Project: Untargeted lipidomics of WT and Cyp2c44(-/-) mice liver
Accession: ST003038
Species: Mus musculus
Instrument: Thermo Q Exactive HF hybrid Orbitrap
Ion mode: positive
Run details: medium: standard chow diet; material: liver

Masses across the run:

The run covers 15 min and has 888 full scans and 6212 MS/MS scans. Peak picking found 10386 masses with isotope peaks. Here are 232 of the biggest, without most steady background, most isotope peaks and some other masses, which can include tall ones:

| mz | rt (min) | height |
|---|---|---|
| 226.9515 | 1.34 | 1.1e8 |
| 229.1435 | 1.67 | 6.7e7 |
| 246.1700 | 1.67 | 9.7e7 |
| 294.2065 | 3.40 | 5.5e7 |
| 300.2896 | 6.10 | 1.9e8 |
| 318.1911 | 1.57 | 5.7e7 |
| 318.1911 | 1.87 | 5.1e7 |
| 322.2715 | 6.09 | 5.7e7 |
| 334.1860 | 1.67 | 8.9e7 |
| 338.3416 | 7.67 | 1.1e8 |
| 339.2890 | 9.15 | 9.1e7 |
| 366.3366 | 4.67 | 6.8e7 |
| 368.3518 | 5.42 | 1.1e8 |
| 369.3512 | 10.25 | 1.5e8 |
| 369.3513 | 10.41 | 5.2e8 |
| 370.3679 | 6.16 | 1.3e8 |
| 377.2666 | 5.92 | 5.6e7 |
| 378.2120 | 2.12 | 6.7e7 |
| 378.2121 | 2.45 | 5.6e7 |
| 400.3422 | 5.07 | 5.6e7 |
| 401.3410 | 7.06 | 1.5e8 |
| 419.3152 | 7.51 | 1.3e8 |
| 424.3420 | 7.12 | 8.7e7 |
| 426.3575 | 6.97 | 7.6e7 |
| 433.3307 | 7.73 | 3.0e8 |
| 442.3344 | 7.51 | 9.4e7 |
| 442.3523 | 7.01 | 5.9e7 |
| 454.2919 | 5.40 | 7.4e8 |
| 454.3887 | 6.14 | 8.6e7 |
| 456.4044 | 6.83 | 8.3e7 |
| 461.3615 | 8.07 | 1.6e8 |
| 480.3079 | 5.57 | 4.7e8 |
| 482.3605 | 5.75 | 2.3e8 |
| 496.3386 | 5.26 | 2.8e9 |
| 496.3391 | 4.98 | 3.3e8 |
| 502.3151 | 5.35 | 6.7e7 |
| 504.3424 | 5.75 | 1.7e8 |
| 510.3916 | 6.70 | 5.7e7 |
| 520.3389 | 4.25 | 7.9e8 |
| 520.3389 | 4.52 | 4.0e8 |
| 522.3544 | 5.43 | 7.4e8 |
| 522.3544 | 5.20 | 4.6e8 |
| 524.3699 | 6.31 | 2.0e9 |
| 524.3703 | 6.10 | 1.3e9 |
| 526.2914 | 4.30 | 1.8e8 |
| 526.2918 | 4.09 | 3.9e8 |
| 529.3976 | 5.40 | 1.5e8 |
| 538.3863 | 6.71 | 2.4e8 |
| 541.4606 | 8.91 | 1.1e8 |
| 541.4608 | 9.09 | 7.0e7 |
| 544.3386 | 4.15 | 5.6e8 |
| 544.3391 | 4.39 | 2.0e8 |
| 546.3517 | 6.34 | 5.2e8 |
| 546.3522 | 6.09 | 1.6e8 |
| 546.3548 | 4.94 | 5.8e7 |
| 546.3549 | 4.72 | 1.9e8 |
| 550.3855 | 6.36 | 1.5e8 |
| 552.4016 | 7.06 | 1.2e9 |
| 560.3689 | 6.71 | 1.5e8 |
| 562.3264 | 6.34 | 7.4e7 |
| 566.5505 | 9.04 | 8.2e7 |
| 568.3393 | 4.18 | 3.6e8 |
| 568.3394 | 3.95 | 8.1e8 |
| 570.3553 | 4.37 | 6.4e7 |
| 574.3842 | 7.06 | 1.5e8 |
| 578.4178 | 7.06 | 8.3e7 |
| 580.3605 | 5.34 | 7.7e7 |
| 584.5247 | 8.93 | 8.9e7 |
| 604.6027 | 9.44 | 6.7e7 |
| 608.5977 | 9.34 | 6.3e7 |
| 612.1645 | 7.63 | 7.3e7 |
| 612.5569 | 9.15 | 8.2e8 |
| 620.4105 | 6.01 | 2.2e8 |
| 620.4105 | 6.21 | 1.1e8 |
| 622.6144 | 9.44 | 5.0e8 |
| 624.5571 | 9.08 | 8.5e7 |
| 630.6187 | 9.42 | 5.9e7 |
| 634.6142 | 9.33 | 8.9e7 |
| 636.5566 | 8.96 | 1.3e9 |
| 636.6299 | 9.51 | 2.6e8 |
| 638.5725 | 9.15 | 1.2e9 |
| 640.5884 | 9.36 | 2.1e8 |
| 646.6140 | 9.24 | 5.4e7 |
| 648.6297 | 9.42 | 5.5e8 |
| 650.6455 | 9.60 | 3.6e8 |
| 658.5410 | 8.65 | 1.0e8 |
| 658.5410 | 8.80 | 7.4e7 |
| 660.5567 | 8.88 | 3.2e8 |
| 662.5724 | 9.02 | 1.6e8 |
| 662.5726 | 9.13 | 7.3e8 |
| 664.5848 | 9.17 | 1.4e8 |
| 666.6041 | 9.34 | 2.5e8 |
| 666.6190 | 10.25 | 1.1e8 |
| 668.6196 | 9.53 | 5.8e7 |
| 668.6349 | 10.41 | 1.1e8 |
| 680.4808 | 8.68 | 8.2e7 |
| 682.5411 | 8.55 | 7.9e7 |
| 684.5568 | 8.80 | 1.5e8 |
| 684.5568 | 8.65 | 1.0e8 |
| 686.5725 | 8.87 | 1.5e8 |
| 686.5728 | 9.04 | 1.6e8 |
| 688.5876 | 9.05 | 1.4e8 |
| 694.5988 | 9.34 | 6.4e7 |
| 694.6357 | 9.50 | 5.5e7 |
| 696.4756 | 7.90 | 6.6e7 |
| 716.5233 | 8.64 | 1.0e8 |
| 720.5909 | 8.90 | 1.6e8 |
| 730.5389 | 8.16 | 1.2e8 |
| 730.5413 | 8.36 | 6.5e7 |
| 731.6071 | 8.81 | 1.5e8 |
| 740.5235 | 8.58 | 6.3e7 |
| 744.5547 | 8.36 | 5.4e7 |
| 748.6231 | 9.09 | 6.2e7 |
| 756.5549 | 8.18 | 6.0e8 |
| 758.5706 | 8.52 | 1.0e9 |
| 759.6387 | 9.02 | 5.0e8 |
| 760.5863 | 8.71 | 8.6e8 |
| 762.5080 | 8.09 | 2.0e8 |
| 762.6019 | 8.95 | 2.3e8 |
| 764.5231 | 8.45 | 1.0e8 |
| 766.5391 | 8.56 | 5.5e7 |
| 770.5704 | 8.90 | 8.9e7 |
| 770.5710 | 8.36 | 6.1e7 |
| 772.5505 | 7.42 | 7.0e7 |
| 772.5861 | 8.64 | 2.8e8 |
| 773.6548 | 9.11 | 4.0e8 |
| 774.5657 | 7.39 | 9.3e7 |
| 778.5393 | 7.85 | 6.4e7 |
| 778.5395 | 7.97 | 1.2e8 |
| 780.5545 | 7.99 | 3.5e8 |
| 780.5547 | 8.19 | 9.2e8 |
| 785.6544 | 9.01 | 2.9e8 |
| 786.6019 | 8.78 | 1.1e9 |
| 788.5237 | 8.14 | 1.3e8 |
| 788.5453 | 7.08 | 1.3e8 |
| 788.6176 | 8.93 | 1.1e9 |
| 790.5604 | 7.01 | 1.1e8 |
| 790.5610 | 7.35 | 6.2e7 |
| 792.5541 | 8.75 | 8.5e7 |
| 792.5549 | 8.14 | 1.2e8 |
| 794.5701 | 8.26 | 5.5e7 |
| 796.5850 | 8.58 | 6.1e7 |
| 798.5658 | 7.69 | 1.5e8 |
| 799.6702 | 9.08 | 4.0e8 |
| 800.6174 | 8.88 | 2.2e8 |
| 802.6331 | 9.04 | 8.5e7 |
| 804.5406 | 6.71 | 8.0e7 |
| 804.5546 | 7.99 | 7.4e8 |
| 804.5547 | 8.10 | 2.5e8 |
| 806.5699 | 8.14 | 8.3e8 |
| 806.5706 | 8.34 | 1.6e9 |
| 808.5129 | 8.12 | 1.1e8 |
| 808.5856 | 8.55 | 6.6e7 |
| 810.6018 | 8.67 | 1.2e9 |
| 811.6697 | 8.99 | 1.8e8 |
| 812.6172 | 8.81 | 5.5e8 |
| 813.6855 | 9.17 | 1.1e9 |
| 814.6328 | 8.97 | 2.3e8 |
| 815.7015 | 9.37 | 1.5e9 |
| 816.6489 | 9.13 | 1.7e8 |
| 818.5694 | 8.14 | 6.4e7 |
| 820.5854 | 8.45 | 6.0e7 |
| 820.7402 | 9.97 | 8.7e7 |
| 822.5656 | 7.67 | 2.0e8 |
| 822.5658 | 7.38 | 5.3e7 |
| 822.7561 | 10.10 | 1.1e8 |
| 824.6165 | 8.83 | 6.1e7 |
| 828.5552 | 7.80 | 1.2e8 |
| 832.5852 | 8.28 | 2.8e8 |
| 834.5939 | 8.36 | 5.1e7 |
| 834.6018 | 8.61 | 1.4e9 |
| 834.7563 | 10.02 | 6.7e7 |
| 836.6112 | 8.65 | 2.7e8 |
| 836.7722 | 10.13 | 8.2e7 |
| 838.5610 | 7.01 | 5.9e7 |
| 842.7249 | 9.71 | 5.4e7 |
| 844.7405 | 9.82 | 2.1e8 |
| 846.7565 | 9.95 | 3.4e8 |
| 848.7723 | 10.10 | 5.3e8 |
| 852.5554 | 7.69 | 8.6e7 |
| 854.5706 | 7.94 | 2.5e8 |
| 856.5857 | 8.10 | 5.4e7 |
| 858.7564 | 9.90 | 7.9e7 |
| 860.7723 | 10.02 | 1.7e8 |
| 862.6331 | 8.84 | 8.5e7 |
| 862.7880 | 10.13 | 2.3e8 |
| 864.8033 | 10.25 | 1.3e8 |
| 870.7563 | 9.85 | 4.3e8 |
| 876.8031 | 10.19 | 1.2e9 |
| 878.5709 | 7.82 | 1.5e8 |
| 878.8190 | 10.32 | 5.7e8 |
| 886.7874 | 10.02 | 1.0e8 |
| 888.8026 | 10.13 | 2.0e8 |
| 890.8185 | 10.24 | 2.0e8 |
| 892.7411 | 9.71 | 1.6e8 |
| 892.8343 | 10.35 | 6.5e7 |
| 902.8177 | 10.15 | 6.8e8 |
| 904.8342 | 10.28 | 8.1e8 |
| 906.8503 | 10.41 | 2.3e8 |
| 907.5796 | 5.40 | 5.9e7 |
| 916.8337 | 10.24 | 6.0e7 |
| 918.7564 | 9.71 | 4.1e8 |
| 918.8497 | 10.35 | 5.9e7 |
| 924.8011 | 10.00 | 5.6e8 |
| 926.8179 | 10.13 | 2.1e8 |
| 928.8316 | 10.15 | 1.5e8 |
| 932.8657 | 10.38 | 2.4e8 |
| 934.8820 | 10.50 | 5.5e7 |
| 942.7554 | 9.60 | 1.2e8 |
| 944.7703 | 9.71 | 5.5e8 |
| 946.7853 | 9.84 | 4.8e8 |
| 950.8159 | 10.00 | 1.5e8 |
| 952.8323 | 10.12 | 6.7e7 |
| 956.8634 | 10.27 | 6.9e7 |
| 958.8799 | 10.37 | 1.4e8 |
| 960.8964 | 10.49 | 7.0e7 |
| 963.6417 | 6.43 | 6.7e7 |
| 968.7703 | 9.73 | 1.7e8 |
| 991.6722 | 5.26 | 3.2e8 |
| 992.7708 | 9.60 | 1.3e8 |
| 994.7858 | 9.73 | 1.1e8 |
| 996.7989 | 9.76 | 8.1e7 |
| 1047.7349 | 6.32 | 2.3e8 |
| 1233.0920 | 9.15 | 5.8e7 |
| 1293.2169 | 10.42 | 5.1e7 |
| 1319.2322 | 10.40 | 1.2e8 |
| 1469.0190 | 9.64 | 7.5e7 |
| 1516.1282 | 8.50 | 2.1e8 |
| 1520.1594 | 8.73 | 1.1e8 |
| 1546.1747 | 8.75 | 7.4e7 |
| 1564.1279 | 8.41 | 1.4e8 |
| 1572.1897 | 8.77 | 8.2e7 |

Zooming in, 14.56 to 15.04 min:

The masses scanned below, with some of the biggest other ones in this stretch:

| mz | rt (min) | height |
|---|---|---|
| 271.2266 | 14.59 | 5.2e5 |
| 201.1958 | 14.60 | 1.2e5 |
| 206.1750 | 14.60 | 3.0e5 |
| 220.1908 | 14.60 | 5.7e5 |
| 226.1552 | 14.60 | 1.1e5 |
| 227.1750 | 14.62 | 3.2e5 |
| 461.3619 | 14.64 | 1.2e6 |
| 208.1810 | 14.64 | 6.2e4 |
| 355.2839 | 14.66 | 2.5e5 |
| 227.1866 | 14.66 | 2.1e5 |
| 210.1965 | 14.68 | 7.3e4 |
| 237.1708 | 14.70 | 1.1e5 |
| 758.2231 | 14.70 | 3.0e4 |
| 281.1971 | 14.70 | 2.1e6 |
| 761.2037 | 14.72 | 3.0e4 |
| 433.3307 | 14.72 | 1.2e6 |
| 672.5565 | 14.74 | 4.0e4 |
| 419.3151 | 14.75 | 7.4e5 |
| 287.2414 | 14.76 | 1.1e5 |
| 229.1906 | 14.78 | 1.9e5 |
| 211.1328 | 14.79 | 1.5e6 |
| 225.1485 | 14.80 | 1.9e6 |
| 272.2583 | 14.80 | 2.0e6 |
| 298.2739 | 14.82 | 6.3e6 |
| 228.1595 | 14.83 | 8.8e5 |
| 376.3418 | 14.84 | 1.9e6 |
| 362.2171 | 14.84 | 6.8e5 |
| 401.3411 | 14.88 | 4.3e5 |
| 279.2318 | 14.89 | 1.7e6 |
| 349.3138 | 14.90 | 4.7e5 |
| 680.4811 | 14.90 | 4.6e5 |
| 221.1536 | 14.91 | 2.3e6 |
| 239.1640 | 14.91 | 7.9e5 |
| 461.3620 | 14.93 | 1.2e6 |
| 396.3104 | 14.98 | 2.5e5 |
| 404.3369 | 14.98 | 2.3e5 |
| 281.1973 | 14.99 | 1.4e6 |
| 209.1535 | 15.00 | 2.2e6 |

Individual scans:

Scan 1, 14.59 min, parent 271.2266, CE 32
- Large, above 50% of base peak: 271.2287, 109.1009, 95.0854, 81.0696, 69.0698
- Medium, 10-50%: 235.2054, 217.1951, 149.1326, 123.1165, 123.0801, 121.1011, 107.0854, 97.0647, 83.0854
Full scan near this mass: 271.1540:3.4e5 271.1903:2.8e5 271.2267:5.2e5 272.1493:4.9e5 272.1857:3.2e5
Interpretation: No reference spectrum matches. Ranked ion formulas (unconfirmed): C16H31O3+, score 0.94. Assuming C16H31O3+: fragment formulas: 235.2054 C16H27O+, 217.1951 C16H25+, 149.1326 C11H17+, 109.1009 C8H13+, 107.0854 C8H11+, 97.0647 C6H9O+, 95.0854 C7H11+, 83.0854 C6H11+, 81.0696 C6H9+, 69.0698 C5H9+. Neutral losses: 2 H2O to 235.2054, 3 H2O to 217.1951. The spectrum may be mixed.

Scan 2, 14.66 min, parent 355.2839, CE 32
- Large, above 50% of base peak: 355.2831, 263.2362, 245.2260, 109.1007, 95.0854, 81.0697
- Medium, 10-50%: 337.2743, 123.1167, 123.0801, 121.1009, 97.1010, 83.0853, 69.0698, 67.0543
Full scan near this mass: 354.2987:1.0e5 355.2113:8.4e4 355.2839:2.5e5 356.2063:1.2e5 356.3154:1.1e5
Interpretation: Likely formula C21H38O4 ([M+H]+, ion C21H39O4+). Estimated probability 0.95.
Peak formulas, by exact mass: 67.0543: C5H7+; 69.0698: C5H9+; 81.0697: C6H9+; 83.0853: C6H11+; 95.0854: C7H11+; 97.1010: C7H13+; 109.1007: C8H13+; 245.2260: C18H29+; 263.2362: C18H31O+ (C3H8O3 lost); 337.2743: C21H37O3+ (H2O lost); 355.2831: C21H39O4+ precursor

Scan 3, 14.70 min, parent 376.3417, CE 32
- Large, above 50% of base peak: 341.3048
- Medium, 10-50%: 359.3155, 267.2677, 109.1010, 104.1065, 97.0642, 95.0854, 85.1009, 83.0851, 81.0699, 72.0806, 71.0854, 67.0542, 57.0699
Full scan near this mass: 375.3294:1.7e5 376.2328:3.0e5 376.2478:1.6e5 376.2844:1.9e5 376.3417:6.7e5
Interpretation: Likely the lipid MG 18:0 (C21H42O4, [M+NH4]+). Estimated probability 0.81. The spectrum may be mixed.
Peak formulas, by exact mass: 57.0699: C4H9+; 67.0542: C5H7+; 71.0854: C5H11+; 81.0699: C6H9+; 83.0851: C6H11+; 85.1009: C6H13+; 95.0854: C7H11+; 97.0642: C6H9O+; 109.1010: C8H13+; 267.2677: C18H35O+; 341.3048: C21H41O3+ (H2O + NH3 lost); 359.3155: C21H43O4+ (NH3 lost)

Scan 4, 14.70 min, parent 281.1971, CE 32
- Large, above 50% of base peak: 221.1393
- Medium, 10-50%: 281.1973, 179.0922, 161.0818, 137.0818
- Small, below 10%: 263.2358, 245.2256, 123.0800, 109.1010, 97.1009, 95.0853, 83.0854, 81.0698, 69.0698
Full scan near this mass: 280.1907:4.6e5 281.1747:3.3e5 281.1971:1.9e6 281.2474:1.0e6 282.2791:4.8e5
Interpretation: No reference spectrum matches. Ranked ion formulas (unconfirmed): C14H25N4O2+, score 0.27. Fragments with one fitting formula: 109.1010 C8H13+, 97.1009 C7H13+, 95.0853 C7H11+, 83.0854 C6H11+, 81.0698 C6H9+, 69.0698 C5H9+.

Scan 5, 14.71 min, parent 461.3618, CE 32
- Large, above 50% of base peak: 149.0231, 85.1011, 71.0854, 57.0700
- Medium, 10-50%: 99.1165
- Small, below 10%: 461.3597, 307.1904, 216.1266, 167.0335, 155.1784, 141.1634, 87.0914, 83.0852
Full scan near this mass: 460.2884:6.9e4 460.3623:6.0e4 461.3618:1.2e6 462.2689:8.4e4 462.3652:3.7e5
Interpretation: Tentatively CC(C)CCCCCCCCOC(=O)c1ccccc1C(=O)OCCCCCCCC(C)C or a related isomer (C29H48O4, [M+H]+). Estimated probability 0.51. Likely class: Benzene and substituted derivatives.
Peak formulas, by exact mass: 57.0700: C4H9+; 71.0854: C5H11+; 83.0852: C6H11+; 85.1011: C6H13+; 99.1165: C7H15+; 141.1634: C10H21+; 149.0231: C8H5O3+; 155.1784: C11H23+; 167.0335: C8H7O4+; 307.1904: C18H27O4+; 461.3597: C29H49O4+ precursor
Chance of each structure for C29H48O4 [M+H]+: CC(C)CCCCCCCCOC(=O)c1ccccc1C(=O)OCCCCCCCC(C)C 8%; 1-O-decyl 2-O-undecyl benzene-1,2-dicarboxylate, CCCCCCCCCCCOC(=O)c1ccccc1C(=O)OCCCCCCCCCC 8%; CC(C)CCCCCCCCCCOC(=O)c1ccccc1C(=O)OCCCCCC(C)C 5%; 1-O-decyl 2-O-(9-methyldecyl) benzene-1,2-dicarboxylate, CCCCCCCCCCOC(=O)c1ccccc1C(=O)OCCCCCCCCC(C)C 4%; 2-O-(8-methylnonyl) 1-O-undecyl benzene-1,2-dicarboxylate, CCCCCCCCCCCOC(=O)c1ccccc1C(=O)OCCCCCCCC(C)C 3%; something else 72%

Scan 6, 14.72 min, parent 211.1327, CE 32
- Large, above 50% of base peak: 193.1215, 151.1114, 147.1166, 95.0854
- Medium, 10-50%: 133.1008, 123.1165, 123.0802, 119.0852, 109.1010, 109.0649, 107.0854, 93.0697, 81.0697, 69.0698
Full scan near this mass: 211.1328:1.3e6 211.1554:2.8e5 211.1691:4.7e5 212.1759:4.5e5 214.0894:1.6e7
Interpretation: Likely formula C12H18O3 ([M+H]+, ion C12H19O3+). Estimated probability 0.82. The spectrum may be mixed.
Peak formulas, by exact mass: 69.0698: C5H9+; 81.0697: C6H9+; 93.0697: C7H9+; 95.0854: C7H11+; 107.0854: C8H11+; 109.0649: C7H9O+; 109.1010: C8H13+; 119.0852: C9H11+ (C3H8O3 lost); 133.1008: C10H13+ (C2H6O3 lost); 147.1166: C11H15+ (CH2O2 + H2O lost); 151.1114: C10H15O+ (C2H4O2 lost); 193.1215: C12H17O2+ (H2O lost)

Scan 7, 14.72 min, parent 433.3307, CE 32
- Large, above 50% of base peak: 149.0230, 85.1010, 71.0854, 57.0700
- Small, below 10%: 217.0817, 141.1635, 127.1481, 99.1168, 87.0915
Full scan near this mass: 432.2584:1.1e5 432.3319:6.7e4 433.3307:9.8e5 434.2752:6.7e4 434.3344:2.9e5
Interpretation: Likely formula C27H44O4 ([M+H]+, ion C27H45O4+). Estimated probability 0.91. Likely class: Benzene and substituted derivatives.
Peak formulas, by exact mass: 57.0700: C4H9+; 71.0854: C5H11+; 85.1010: C6H13+; 99.1168: C7H15+; 127.1481: C9H19+; 141.1635: C10H21+; 149.0230: C8H5O3+
Chance of each structure for C27H44O4 [M+H]+: CC(C)CCCCCCCOC(=O)c1ccccc1C(=O)OCCCCCCC(C)C 14%; 2-O-decyl 1-O-nonyl benzene-1,2-dicarboxylate, CCCCCCCCCCOC(=O)c1ccccc1C(=O)OCCCCCCCCC 9%; something else 77%

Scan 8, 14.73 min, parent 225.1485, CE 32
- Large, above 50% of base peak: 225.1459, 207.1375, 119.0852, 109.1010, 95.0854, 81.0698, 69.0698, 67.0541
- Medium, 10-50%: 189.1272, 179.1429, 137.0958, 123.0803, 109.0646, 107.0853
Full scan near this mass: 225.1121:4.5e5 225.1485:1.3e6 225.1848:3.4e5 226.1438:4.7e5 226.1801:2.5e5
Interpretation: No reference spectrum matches. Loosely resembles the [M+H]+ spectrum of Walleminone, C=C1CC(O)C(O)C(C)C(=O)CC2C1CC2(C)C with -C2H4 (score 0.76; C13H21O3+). Ranked ion formulas (unconfirmed): C13H21O3+, score 0.97. Assuming C13H21O3+: peaks explained: 207.1375 C13H19O2+, 189.1272 C13H17O+, 179.1429 C12H19O+, 137.0958 C9H13O+, 119.0852 C9H11+, 109.1010 C8H13+, 109.0646 C7H9O+, 107.0853 C8H11+, 95.0854 C7H11+, 81.0698 C6H9+, 69.0698 C5H9+, 67.0541 C5H7+. Neutral losses: H2O to 207.1375, 2 H2O to 189.1272, CH2O2 to 179.1429. The spectrum may be mixed.

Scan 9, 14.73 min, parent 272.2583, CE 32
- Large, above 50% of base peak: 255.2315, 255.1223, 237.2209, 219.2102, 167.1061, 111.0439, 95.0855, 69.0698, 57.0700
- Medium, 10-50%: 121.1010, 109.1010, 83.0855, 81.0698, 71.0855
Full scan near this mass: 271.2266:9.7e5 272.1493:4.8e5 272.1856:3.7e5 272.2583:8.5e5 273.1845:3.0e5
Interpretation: Likely formula C16H30O2 ([M+NH4]+, ion C16H34NO2+). Estimated probability 0.82. The spectrum may be mixed.
Peak formulas, by exact mass: 57.0700: C4H9+; 69.0698: C5H9+; 71.0855: C5H11+; 81.0698: C6H9+; 83.0855: C6H11+; 95.0855: C7H11+; 109.1010: C8H13+; 219.2102: C16H27+ (2 H2O + NH3 lost); 237.2209: C16H29O+ (H2O + NH3 lost); 255.2315: C16H31O2+ (NH3 lost)

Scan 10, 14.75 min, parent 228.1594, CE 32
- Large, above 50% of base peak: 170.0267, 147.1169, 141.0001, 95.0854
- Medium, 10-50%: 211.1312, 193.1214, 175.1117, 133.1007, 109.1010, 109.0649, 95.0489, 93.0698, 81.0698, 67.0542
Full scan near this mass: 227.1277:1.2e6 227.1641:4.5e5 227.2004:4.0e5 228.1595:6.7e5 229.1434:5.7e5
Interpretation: Ion formula C12H22NO3+; adduct and structure open. Estimated probability 0.92. The spectrum may be mixed.
Peak formulas, by exact mass: 67.0542: C5H7+; 81.0698: C6H9+; 93.0698: C7H9+; 95.0489: C6H7O+; 95.0854: C7H11+; 109.0649: C7H9O+; 109.1010: C8H13+; 133.1007: C10H13+; 147.1169: C11H15+; 175.1117: C12H15O+ (2 H2O + NH3 lost); 193.1214: C12H17O2+ (H2O + NH3 lost); 211.1312: C12H19O3+ (NH3 lost)

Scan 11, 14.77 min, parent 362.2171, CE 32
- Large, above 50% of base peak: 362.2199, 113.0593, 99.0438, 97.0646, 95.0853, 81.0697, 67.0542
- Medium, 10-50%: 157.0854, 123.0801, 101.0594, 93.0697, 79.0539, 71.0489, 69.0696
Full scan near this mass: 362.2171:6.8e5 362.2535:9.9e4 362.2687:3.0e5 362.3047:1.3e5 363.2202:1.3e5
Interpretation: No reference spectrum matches. Ranked ion formulas (unconfirmed): C17H32NO7+, score 0.90. Assuming C17H32NO7+: fragment formulas: 157.0854 C8H13O3+, 113.0593 C6H9O2+, 101.0594 C5H9O2+, 99.0438 C5H7O2+, 97.0646 C6H9O+, 95.0853 C7H11+, 93.0697 C7H9+, 81.0697 C6H9+, 79.0539 C6H7+, 71.0489 C4H7O+, 69.0696 C5H9+, 67.0542 C5H7+. The spectrum may be mixed.

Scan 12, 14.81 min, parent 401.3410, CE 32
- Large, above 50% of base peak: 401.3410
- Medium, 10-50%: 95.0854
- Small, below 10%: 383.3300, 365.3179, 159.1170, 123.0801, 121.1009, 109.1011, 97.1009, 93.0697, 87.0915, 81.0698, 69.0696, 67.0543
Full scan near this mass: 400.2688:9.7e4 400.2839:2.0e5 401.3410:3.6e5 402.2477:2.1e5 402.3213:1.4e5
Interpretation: [M+H]+ of C27H44O2; probably 7-Oxocholesterol, CC(C)CCCC(C)C1CCC2C3C(=O)C=C4CC(O)CCC4(C)C3CCC12C or a near isomer. Estimated probability 0.74. Likely class: Steroids and steroid derivatives.
Peak formulas, by exact mass: 67.0543: C5H7+; 69.0696: C5H9+; 81.0698: C6H9+; 93.0697: C7H9+; 95.0854: C7H11+; 97.1009: C7H13+; 109.1011: C8H13+; 159.1170: C12H15+; 365.3179: C27H41+ (2 H2O lost); 383.3300: C27H43O+ (H2O lost); 401.3410: C27H45O2+ precursor
Chance of each structure for C27H44O2 [M+H]+: 7-Oxocholesterol, CC(C)CCCC(C)C1CCC2C3C(=O)C=C4CC(O)CCC4(C)C3CCC12C 22%; CC(C)CCCC(C)C1CCC2C3C(=O)C4OC45CCCCC5(C)C3CCC12C 6%; 7-Dehydrocholesterol 5,6-oxide, CC(C)CCCC(C)C1CCC2C3=CC4OC45CC(O)CCC5(C)C3CCC21C 4%; something else 68%

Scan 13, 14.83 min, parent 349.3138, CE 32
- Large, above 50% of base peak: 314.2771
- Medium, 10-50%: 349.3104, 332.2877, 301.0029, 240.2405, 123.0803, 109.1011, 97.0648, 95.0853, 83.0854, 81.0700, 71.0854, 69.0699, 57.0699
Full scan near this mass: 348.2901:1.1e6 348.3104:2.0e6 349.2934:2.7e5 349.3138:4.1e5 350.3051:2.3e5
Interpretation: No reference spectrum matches. Formula: undetermined. Neutral losses: H2O + NH3 to 314.2771. Fragments with one fitting formula: 109.1011 C8H13+, 95.0853 C7H11+, 83.0854 C6H11+, 81.0700 C6H9+, 71.0854 C5H11+, 69.0699 C5H9+, 57.0699 C4H9+. The spectrum may be mixed.

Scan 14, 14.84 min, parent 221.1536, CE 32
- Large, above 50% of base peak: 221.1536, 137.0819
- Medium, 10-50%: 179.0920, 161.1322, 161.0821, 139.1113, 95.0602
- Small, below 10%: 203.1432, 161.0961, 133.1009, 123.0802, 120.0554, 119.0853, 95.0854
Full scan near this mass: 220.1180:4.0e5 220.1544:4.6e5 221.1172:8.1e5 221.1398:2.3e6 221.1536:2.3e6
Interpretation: Ion formula C14H21O2+; adduct and structure open. This ion alone may not settle the call. Much of the strong signal is not assigned to this ion. The spectrum may be mixed.

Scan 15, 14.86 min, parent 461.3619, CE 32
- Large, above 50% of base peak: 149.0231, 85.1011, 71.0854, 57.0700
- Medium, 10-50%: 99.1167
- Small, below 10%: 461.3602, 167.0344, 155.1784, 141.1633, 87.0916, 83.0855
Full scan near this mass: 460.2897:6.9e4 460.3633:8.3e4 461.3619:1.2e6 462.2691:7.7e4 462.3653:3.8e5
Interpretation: Tentatively CC(C)CCCCCCCCOC(=O)c1ccccc1C(=O)OCCCCCCCC(C)C or a related isomer (C29H48O4, [M+H]+). Estimated probability 0.51. Likely class: Benzene and substituted derivatives.
Peak formulas, by exact mass: 57.0700: C4H9+; 71.0854: C5H11+; 83.0855: C6H11+; 85.1011: C6H13+; 99.1167: C7H15+; 141.1633: C10H21+; 149.0231: C8H5O3+; 167.0344: C8H7O4+; 461.3602: C29H49O4+ precursor
Chance of each structure for C29H48O4 [M+H]+: CC(C)CCCCCCCCOC(=O)c1ccccc1C(=O)OCCCCCCCC(C)C 8%; 1-O-decyl 2-O-undecyl benzene-1,2-dicarboxylate, CCCCCCCCCCCOC(=O)c1ccccc1C(=O)OCCCCCCCCCC 8%; CC(C)CCCCCCCCCCOC(=O)c1ccccc1C(=O)OCCCCCC(C)C 5%; 1-O-decyl 2-O-(9-methyldecyl) benzene-1,2-dicarboxylate, CCCCCCCCCCOC(=O)c1ccccc1C(=O)OCCCCCCCCC(C)C 4%; 2-O-(8-methylnonyl) 1-O-undecyl benzene-1,2-dicarboxylate, CCCCCCCCCCCOC(=O)c1ccccc1C(=O)OCCCCCCCC(C)C 3%; something else 72%

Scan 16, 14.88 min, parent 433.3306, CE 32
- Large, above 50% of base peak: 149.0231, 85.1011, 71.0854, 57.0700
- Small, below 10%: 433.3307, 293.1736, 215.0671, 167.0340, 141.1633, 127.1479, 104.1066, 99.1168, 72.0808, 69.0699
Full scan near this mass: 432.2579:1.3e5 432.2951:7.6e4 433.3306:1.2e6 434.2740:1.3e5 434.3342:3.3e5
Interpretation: Likely formula C27H44O4 ([M+H]+, ion C27H45O4+). Estimated probability 0.91. Likely class: Benzene and substituted derivatives.
Peak formulas, by exact mass: 57.0700: C4H9+; 71.0854: C5H11+; 85.1011: C6H13+; 99.1168: C7H15+; 127.1479: C9H19+; 141.1633: C10H21+; 149.0231: C8H5O3+; 167.0340: C8H7O4+; 433.3307: C27H45O4+ precursor
Chance of each structure for C27H44O4 [M+H]+: CC(C)CCCCCCCOC(=O)c1ccccc1C(=O)OCCCCCCC(C)C 14%; 2-O-decyl 1-O-nonyl benzene-1,2-dicarboxylate, CCCCCCCCCCOC(=O)c1ccccc1C(=O)OCCCCCCCCC 9%; something else 77%

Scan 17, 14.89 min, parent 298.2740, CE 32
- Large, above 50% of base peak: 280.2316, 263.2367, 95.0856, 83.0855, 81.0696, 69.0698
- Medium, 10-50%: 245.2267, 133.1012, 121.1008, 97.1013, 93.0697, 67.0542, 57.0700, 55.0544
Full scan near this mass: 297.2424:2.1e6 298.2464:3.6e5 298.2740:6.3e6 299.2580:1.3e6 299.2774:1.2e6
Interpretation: Ion formula C18H36NO2+; adduct and structure open. Estimated probability 0.97.
Peak formulas, by exact mass: 55.0544: C4H7+; 57.0700: C4H9+; 67.0542: C5H7+; 69.0698: C5H9+; 81.0696: C6H9+; 83.0855: C6H11+; 93.0697: C7H9+; 95.0856: C7H11+; 97.1013: C7H13+; 133.1012: C10H13+; 245.2267: C18H29+ (2 H2O + NH3 lost); 263.2367: C18H31O+ (H2O + NH3 lost)
Chance of each structure: 6-[(Z)-tridec-4-enyl]oxan-2-one, CCCCCCCCC=CCCCC1CCCC(=O)O1 as [M+NH4]+ 8%; 3-methylidene-5-tridecyloxolan-2-one, C=C1CC(CCCCCCCCCCCCC)OC1=O as [M+NH4]+ 6%; 7-[(2S)-2-octylcyclopropylidene]heptanoic acid, CCCCCCCCC1CC1=CCCCCCC(=O)O as [M+NH4]+ 5%; 7-[(1R,5S)-2-amino-5-hexylcyclopentyl]heptanoic acid, CCCCCCC1CCC(N)C1CCCCCCC(=O)O as [M+H]+ 4%; CCCCCCCCCC=CCCCC1CCC(=O)O1 as [M+NH4]+ (in silico) 3%; something else 74%

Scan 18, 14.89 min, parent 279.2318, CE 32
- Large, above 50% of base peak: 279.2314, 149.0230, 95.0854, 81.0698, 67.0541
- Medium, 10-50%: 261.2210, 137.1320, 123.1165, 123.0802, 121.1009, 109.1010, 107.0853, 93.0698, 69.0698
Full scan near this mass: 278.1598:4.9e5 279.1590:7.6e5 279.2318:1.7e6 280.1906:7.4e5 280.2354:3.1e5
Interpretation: Ion formula C18H31O2+; adduct and structure open. Estimated probability 1.00. Likely class: Fatty Acyls.
Peak formulas, by exact mass: 67.0541: C5H7+; 69.0698: C5H9+; 81.0698: C6H9+; 93.0698: C7H9+; 95.0854: C7H11+; 107.0853: C8H11+; 109.1010: C8H13+; 137.1320: C10H17+; 261.2210: C18H29O+ (H2O lost); 279.2314: C18H31O2+ precursor

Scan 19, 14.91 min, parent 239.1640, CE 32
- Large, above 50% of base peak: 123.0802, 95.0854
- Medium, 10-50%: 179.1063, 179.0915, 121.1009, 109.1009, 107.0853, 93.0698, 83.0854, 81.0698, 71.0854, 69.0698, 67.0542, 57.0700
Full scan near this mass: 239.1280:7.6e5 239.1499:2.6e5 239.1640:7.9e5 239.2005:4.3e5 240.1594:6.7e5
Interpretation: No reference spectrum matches. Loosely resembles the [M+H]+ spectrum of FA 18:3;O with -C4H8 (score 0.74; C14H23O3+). Ranked ion formulas (unconfirmed): C14H23O3+, score 0.90. Top candidate: [M+H]+ of C14H22O3. Assuming C14H23O3+: peaks explained: 179.1063 C11H15O2+, 109.1009 C8H13+, 107.0853 C8H11+, 95.0854 C7H11+, 93.0698 C7H9+, 83.0854 C6H11+, 81.0698 C6H9+, 71.0854 C5H11+, 69.0698 C5H9+, 67.0542 C5H7+, 57.0700 C4H9+. The spectrum may be mixed.

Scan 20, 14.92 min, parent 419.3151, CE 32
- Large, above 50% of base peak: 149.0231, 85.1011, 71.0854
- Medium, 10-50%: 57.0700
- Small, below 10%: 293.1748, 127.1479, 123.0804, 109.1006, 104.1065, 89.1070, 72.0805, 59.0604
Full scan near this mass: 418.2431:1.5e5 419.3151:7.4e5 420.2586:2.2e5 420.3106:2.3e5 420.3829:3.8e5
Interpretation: Likely formula C26H42O4 ([M+H]+, ion C26H43O4+). Estimated probability 0.96. Likely class: Benzene and substituted derivatives.
Peak formulas, by exact mass: 57.0700: C4H9+; 71.0854: C5H11+; 85.1011: C6H13+; 127.1479: C9H19+; 149.0231: C8H5O3+; 293.1748: C17H25O4+

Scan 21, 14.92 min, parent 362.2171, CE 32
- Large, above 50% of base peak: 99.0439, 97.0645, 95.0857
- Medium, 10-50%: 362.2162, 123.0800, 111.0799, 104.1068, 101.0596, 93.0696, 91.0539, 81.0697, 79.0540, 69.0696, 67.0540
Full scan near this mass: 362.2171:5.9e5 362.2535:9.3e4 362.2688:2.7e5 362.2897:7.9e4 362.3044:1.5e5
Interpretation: Tentative composition C17H32NO7+. This spectrum alone may not be enough to confirm it. Estimated probability 0.56. The spectrum may be mixed.
Peak formulas, by exact mass: 67.0540: C5H7+; 69.0696: C5H9+; 79.0540: C6H7+; 81.0697: C6H9+; 91.0539: C7H7+; 93.0696: C7H9+; 95.0857: C7H11+; 97.0645: C6H9O+; 99.0439: C5H7O2+; 101.0596: C5H9O2+; 111.0799: C7H11O+; 362.2162: C17H32NO7+ precursor

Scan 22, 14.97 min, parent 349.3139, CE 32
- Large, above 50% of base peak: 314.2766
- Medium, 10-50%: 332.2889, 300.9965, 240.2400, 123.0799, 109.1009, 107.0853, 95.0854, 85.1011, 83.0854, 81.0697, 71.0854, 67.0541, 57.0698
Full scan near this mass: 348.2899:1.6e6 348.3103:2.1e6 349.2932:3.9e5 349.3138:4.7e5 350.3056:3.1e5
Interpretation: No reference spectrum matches. Formula: undetermined. Neutral losses: H2O + NH3 to 314.2766. Fragments with one fitting formula: 109.1009 C8H13+, 107.0853 C8H11+, 95.0854 C7H11+, 85.1011 C6H13+, 83.0854 C6H11+, 81.0697 C6H9+, 71.0854 C5H11+, 67.0541 C5H7+, 57.0698 C4H9+. The spectrum may be mixed.

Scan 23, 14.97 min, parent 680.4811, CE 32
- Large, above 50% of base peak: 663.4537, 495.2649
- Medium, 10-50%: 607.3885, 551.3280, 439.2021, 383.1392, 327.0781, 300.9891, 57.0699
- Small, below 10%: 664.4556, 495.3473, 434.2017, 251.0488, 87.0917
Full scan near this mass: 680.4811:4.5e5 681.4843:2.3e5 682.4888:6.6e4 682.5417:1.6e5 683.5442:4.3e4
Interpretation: Likely formula C42H63O4P ([M+NH4]+, ion C42H67NO4P+). Estimated probability 0.85.
Peak formulas, by exact mass: 57.0699: C4H9+; 383.1392: C22H24O4P+; 439.2021: C26H32O4P+; 495.2649: C30H40O4P+; 551.3280: C34H48O4P+; 607.3885: C38H56O4P+ (C4H11N lost); 663.4537: C42H64O4P+ (NH3 lost)

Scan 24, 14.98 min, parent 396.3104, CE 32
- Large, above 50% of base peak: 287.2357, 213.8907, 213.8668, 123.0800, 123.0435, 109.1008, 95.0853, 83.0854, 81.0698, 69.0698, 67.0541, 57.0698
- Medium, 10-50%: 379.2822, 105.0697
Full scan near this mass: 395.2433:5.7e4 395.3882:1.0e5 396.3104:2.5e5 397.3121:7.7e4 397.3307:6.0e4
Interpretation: Tentative composition C23H42NO4+. Estimated probability 0.87.
Peak formulas, by exact mass: 57.0698: C4H9+; 67.0541: C5H7+; 69.0698: C5H9+; 81.0698: C6H9+; 83.0854: C6H11+; 95.0853: C7H11+; 105.0697: C8H9+; 109.1008: C8H13+; 123.0435: C7H7O2+; 287.2357: C20H31O+; 379.2822: C23H39O4+ (NH3 lost)

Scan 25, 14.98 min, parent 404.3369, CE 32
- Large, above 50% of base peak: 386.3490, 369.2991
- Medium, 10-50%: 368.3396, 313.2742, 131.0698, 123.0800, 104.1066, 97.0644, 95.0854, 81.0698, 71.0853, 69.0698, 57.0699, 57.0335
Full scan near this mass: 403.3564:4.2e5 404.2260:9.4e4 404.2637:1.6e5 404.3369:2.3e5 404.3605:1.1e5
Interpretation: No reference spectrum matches. Formula: undetermined. Neutral losses: H2O + NH3 to 369.2991. Fragments with one fitting formula: 104.1066 C5H14NO+, 95.0854 C7H11+, 81.0698 C6H9+, 71.0853 C5H11+, 69.0698 C5H9+, 57.0699 C4H9+, 57.0335 C3H5O+. Often a marker: 104.1066 (choline); isomers are possible. The spectrum may be mixed.

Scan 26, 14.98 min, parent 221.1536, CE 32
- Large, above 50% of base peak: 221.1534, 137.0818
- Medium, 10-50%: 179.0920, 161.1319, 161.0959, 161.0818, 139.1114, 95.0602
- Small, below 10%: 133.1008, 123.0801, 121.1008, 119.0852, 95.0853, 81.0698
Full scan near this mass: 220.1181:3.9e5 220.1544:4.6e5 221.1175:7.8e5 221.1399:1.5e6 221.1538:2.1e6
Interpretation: Ion formula C14H21O2+; adduct and structure open. This ion alone may not settle the call. Much of the strong signal is not assigned to this ion. The spectrum may be mixed.

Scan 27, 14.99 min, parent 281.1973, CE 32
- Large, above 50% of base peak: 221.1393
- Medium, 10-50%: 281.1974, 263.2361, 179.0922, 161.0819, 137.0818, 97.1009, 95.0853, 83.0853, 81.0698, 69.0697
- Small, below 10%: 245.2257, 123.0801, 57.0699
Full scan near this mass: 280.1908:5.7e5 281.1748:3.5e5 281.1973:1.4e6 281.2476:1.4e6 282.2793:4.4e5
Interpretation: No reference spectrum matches. Ranked ion formulas (unconfirmed): C14H25N4O2+, score 0.24. Fragments with one fitting formula: 97.1009 C7H13+, 95.0853 C7H11+, 83.0853 C6H11+, 81.0698 C6H9+, 69.0697 C5H9+, 57.0699 C4H9+. The spectrum may be mixed.

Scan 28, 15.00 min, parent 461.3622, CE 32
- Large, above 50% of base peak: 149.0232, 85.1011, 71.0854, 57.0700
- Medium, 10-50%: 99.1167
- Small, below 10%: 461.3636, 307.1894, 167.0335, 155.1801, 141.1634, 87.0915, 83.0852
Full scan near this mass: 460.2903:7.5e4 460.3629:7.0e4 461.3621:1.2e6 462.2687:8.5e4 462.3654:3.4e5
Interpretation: Tentatively CC(C)CCCCCCCCOC(=O)c1ccccc1C(=O)OCCCCCCCC(C)C or a related isomer (C29H48O4, [M+H]+). Estimated probability 0.51. Likely class: Benzene and substituted derivatives.
Peak formulas, by exact mass: 57.0700: C4H9+; 71.0854: C5H11+; 83.0852: C6H11+; 85.1011: C6H13+; 99.1167: C7H15+; 141.1634: C10H21+; 149.0232: C8H5O3+; 307.1894: C18H27O4+; 461.3636: C29H49O4+ precursor
Chance of each structure for C29H48O4 [M+H]+: CC(C)CCCCCCCCOC(=O)c1ccccc1C(=O)OCCCCCCCC(C)C 8%; 1-O-decyl 2-O-undecyl benzene-1,2-dicarboxylate, CCCCCCCCCCCOC(=O)c1ccccc1C(=O)OCCCCCCCCCC 8%; CC(C)CCCCCCCCCCOC(=O)c1ccccc1C(=O)OCCCCCC(C)C 5%; 1-O-decyl 2-O-(9-methyldecyl) benzene-1,2-dicarboxylate, CCCCCCCCCCOC(=O)c1ccccc1C(=O)OCCCCCCCCC(C)C 4%; 2-O-(8-methylnonyl) 1-O-undecyl benzene-1,2-dicarboxylate, CCCCCCCCCCCOC(=O)c1ccccc1C(=O)OCCCCCCCC(C)C 3%; something else 72%

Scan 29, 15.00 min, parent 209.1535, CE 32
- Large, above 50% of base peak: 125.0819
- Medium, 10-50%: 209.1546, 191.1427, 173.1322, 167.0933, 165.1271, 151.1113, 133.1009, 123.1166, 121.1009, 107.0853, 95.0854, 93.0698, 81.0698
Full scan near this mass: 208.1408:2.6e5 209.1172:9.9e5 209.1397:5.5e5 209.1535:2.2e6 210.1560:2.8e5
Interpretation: Ion formula C13H21O2+; adduct and structure open. Estimated probability 1.00.
Peak formulas, by exact mass: 81.0698: C6H9+; 93.0698: C7H9+; 95.0854: C7H11+; 107.0853: C8H11+; 133.1009: C10H13+ (C3H8O2 lost); 151.1113: C10H15O+ (C3H6O lost); 165.1271: C11H17O+ (C2H4O lost); 173.1322: C13H17+ (2 H2O lost); 191.1427: C13H19O+ (H2O lost); 209.1546: C13H21O2+ precursor

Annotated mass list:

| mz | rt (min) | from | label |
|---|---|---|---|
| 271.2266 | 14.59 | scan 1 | no label |
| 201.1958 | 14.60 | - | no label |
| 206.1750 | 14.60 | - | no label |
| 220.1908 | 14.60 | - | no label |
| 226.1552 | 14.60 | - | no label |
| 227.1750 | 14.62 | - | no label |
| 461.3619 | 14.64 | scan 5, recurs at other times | tentatively CC(C)CCCCCCCCOC(=O)c1ccccc1C(=O)OCCCCCCCC(C)C or an isomer, C29H48O4 [M+H]+, usually a lab contaminant (perhaps background, or a peak's tail) |
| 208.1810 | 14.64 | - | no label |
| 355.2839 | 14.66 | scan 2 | probably C21H38O4 [M+H]+ |
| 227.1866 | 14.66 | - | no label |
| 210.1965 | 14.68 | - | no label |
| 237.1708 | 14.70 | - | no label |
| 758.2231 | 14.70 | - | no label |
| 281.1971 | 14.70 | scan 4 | no label |
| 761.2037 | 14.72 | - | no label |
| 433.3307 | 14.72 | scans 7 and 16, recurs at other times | probably C27H44O4 [M+H]+ (perhaps background, or a peak's tail) |
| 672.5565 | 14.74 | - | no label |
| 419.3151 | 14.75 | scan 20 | probably C26H42O4 [M+H]+ |
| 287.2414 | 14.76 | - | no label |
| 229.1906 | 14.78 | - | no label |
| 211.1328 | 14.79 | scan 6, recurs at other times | probably C12H18O3 [M+H]+ (the spectrum may be mixed) (perhaps background, or a peak's tail) |
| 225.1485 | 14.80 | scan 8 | no label |
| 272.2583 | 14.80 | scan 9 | probably C16H30O2 [M+NH4]+ (the spectrum may be mixed) |
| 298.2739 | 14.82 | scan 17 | C18H36NO2+ |
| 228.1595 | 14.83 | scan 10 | C12H22NO3+ (the spectrum may be mixed) |
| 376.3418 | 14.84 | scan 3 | likely MG 18:0, C21H42O4 [M+NH4]+ (the spectrum may be mixed) |
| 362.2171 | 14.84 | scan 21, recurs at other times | tentatively C17H32NO7+ (the spectrum may be mixed) (perhaps background, or a peak's tail) |
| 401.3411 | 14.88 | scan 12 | likely 7-Oxocholesterol or an isomer, C27H44O2 [M+H]+ |
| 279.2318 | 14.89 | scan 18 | C18H31O2+ |
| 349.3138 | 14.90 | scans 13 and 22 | no label |
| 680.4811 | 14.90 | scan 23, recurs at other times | probably C42H63O4P [M+NH4]+ (perhaps background, or a peak's tail) |
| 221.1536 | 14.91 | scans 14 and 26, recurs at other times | probably C14H21O2+ (the spectrum may be mixed) (perhaps background, or a peak's tail) |
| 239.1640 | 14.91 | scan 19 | no label |
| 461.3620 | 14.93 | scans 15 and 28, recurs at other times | tentatively CC(C)CCCCCCCCOC(=O)c1ccccc1C(=O)OCCCCCCCC(C)C or an isomer, C29H48O4 [M+H]+, usually a lab contaminant (perhaps background, or a peak's tail) |
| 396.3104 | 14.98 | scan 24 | tentatively C23H42NO4+ |
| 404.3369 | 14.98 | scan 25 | no label |
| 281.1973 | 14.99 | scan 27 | no label |
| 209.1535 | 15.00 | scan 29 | C13H21O2+ |